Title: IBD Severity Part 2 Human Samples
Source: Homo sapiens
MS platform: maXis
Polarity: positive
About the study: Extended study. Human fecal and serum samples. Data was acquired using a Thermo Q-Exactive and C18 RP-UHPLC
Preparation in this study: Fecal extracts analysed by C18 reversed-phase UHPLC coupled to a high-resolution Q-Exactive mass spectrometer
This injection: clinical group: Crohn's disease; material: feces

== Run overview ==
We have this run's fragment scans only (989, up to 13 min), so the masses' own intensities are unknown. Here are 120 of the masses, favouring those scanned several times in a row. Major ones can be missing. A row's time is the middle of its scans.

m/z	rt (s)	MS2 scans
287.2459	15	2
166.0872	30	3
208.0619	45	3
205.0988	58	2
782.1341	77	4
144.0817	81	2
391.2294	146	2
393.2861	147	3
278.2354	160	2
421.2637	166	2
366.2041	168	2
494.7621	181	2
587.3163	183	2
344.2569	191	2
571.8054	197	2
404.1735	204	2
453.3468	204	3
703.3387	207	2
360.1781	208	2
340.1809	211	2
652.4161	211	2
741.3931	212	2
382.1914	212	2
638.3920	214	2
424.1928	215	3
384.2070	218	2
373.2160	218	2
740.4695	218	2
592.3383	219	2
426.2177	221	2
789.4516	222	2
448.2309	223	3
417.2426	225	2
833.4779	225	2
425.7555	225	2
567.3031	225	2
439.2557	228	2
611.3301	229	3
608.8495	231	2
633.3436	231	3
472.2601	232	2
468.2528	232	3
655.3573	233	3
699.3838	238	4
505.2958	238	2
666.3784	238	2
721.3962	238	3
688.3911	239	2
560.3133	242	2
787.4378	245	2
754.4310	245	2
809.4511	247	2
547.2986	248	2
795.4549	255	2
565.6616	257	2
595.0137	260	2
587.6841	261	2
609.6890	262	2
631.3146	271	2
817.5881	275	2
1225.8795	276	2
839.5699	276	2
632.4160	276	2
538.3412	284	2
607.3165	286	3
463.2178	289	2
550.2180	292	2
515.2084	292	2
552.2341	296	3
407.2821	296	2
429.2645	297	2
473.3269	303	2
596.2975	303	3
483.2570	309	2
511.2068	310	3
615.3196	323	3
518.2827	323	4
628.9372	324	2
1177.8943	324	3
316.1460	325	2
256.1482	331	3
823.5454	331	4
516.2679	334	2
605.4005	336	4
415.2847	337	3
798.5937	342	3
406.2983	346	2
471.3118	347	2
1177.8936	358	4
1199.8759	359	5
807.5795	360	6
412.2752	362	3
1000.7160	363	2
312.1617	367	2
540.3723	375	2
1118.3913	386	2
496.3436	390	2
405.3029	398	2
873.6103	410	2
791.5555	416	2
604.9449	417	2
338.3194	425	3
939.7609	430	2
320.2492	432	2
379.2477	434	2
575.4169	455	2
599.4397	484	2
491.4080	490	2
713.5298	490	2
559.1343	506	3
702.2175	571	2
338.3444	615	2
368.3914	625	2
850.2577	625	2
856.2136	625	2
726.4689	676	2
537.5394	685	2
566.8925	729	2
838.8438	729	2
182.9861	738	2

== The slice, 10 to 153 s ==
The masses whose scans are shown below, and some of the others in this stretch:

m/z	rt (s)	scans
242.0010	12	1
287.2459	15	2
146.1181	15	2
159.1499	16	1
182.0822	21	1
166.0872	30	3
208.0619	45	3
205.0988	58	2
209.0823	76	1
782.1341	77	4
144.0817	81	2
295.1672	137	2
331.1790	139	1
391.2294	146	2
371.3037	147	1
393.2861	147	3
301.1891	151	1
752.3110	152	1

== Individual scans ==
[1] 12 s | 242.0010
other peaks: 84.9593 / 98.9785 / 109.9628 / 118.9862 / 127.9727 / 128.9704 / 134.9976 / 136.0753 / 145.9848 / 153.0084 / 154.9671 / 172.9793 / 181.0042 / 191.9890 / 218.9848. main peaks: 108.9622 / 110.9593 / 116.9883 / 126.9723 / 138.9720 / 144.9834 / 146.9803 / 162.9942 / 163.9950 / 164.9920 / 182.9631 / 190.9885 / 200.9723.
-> Reads as inorganic or metal-containing ion. (p = 0.80)

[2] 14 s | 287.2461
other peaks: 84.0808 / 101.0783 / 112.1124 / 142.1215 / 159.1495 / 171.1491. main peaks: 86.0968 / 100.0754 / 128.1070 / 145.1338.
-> Tentative composition C14H31N4O2+. (p = 0.53).
Possible structures for C14H30N4O2 [M+H]+ (probability): 21% N1,N12-Diacetylspermine, CC(=O)NCCCNCCCCNCCCNC(C)=O; 3% CC(=O)NCCCCCNCCNCCCNC(C)=O (in silico); 76% none of these

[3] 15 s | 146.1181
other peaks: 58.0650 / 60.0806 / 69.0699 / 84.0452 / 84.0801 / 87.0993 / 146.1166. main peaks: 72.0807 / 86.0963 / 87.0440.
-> Assigned product ions: 87.0440 C4H7O2+, 86.0963 C5H12N+, 72.0807 C4H10N+. Composition C7H16NO2+; not identified further. (p = 1.00)

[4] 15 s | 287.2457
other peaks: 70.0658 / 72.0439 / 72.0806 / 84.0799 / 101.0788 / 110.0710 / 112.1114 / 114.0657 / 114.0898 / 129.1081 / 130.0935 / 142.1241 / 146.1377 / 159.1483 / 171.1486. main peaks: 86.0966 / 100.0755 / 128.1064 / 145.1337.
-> Tentative composition C14H31N4O2+. (p = 0.53).
Possible structures for C14H30N4O2 [M+H]+ (probability): 21% N1,N12-Diacetylspermine, CC(=O)NCCCNCCCCNCCCNC(C)=O; 3% CC(=O)NCCCCCNCCNCCCNC(C)=O (in silico); 76% none of these

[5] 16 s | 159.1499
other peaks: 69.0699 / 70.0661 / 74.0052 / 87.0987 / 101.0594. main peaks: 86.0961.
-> Ion C8H19N2O+, likely [M+H]+ of C8H18N2O; structure open. (p = 0.89)

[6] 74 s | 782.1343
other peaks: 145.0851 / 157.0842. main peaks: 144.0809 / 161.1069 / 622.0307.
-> Fragments with one fitting formula: 161.1069 C10H13N2+, 144.0809 C10H10N+. Formula: undetermined. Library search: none.

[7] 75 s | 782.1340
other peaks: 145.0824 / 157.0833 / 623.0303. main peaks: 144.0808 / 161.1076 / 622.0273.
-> Fragments with one fitting formula: 161.1076 C10H13N2+, 144.0808 C10H10N+. Formula: undetermined. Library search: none.

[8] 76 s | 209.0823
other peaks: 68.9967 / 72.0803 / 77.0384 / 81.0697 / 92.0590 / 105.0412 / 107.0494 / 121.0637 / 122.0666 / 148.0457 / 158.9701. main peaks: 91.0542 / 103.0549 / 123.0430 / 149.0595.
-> Mass differences fit C2H4O2 to 149.0595, C5H8O4 to 77.0384. Fragment formulas: 149.0595 C9H9O2+, 123.0430 C7H7O2+, 103.0549 C8H7+, 91.0542 C7H7+. Ion C11H13O4+, likely [M+H]+ of C11H12O4; structure open. (p = 0.81)

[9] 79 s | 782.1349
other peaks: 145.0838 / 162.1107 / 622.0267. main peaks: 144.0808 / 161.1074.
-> Fragments with one fitting formula: 161.1074 C10H13N2+, 144.0808 C10H10N+. Formula: undetermined. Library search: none.

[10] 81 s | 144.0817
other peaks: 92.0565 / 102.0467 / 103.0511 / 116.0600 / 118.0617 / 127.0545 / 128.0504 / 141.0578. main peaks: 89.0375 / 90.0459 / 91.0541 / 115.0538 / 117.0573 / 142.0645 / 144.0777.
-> Composition C10H10N+; not identified further. (p = 1.00) Class: Indoles and derivatives.

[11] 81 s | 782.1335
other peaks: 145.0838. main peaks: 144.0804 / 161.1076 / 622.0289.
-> Fragments with one fitting formula: 161.1076 C10H13N2+, 144.0804 C10H10N+. Formula: undetermined. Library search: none.

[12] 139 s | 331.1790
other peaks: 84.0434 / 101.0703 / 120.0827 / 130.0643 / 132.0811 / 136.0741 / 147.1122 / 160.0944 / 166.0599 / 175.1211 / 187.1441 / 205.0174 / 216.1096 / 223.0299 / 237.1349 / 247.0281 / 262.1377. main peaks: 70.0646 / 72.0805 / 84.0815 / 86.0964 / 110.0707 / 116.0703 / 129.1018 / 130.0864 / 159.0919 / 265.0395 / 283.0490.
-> Fragments with one fitting formula: 159.0919 C10H11N2+, 110.0707 C5H8N3+, 86.0964 C5H12N+, 72.0805 C4H10N+, 70.0646 C4H8N+. Often a marker: 159.0919 (tryptophan immonium), 110.0707 (histidine immonium), 86.0964 (leucine or isoleucine immonium); isomers are possible. Formula: undetermined. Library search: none.

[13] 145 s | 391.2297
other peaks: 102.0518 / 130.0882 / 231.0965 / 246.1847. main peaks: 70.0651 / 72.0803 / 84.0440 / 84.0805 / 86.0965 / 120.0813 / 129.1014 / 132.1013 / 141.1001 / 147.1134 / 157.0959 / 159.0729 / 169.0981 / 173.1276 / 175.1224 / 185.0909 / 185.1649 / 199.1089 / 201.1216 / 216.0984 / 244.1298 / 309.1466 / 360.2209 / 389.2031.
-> Fragments with one fitting formula: 86.0965 C5H12N+, 84.0805 C5H10N+, 84.0440 C4H6NO+, 72.0803 C4H10N+, 70.0651 C4H8N+. Often a marker: 86.0965 (leucine or isoleucine immonium), 84.0805 (lysine or pipecolate immonium), 84.0440 (glutamate or glutamine fragment); isomers are possible. Formula: undetermined. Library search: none.

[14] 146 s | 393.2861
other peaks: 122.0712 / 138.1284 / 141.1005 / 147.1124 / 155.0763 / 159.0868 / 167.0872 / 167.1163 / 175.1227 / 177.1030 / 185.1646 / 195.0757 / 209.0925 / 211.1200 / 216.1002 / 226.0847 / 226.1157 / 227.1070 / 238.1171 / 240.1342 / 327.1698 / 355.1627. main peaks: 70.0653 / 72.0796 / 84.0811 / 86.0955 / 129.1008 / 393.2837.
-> Ion C19H38N4NaO3+, likely [M+Na]+ of C19H38N4O3; structure open. (p = 0.91) Class: Carboxylic acids and derivatives. Another ion of the same compound would help confirm this.

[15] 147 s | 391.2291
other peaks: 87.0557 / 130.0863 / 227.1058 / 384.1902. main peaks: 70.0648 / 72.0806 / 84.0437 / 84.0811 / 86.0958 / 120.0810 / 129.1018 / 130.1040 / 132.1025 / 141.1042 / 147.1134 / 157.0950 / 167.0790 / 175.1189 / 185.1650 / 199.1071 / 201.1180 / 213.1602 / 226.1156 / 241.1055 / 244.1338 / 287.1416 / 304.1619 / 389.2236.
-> Fragments with one fitting formula: 129.1018 C6H13N2O+, 86.0958 C5H12N+, 84.0811 C5H10N+, 72.0806 C4H10N+, 70.0648 C4H8N+. Often a marker: 86.0958 (leucine or isoleucine immonium), 84.0811 (lysine or pipecolate immonium), 70.0648 (proline immonium); isomers are possible. Tentative formulas, best first: C18H35N2O5S+ 0.14. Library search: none.

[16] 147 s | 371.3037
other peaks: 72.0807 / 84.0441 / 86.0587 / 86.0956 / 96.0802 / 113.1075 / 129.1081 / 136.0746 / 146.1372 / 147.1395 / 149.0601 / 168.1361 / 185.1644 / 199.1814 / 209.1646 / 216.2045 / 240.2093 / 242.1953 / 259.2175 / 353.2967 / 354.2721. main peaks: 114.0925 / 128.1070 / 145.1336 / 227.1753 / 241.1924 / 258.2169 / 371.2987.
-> Elutes with scan 14, and the two masses fit one molecule, C19H38N4O3, as [M+Na]+ there and [M+H]+ here. The ion is then C19H39N4O3+.

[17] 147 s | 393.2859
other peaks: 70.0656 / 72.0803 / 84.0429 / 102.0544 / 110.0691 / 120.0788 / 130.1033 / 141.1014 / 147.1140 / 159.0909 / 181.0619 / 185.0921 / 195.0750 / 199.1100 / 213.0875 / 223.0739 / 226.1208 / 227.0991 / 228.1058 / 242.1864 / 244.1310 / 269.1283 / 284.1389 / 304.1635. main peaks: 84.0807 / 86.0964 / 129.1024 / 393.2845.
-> Ion C19H38N4NaO3+, likely [M+Na]+ of C19H38N4O3; structure open. (p = 0.91) Class: Carboxylic acids and derivatives. Another ion of the same compound would help confirm this.

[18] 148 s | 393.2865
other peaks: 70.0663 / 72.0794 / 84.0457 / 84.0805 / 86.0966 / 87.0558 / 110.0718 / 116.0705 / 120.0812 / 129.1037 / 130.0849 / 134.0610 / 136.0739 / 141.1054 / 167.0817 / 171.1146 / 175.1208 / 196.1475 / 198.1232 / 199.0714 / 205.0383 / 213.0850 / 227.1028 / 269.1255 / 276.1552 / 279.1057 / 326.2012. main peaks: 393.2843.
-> Ion C19H38N4NaO3+, likely [M+Na]+ of C19H38N4O3; structure open. Another ion of the same compound would help confirm this. (p = 0.91)

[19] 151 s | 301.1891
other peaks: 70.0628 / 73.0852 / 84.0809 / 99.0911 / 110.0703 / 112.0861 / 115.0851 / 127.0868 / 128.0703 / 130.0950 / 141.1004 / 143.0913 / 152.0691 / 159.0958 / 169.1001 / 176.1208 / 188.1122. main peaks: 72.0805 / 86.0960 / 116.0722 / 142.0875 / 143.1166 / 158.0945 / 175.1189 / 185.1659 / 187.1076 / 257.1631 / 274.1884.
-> Tentative composition C13H25N4O4+. The call may need more than this one scan. (p = 0.66).
Possible structures for C13H24N4O4 [M+H]+ (probability): 9% CC(C)CC(N)C(=O)NCC(=O)N1CC(O)CC1C(N)=O (in silico); 5% CCC(C)C(N)C(=O)NCC(=O)N1CC(O)CC1C(N)=O (in silico); 86% none of these

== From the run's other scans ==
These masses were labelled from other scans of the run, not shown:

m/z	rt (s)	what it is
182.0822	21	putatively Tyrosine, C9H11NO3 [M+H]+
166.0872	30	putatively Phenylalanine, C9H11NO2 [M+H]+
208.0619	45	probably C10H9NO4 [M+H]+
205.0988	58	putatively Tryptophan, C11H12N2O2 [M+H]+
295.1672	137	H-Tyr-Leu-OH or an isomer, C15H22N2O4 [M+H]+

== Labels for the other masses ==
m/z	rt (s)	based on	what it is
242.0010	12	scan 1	probably an inorganic or metal-containing ion
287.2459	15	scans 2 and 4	tentatively C14H31N4O2+
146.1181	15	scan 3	C7H16NO2+
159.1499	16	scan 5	probably C8H18N2O [M+H]+
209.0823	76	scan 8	probably C11H12O4 [M+H]+
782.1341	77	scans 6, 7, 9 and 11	not assigned
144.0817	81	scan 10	C10H10N+
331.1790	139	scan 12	not assigned
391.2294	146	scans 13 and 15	not assigned
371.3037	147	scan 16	probably C19H38N4O3 [M+H]+
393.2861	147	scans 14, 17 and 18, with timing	probably [M+Na]+ of the molecule that gives 371.3037 (C19H38N4O3)
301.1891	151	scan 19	tentatively C13H25N4O4+
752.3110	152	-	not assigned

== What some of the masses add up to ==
- At 147 s, 2 masses probably come from one molecule, C19H38N4O3: 371.3037 [M+H]+ and 393.2861 [M+Na]+.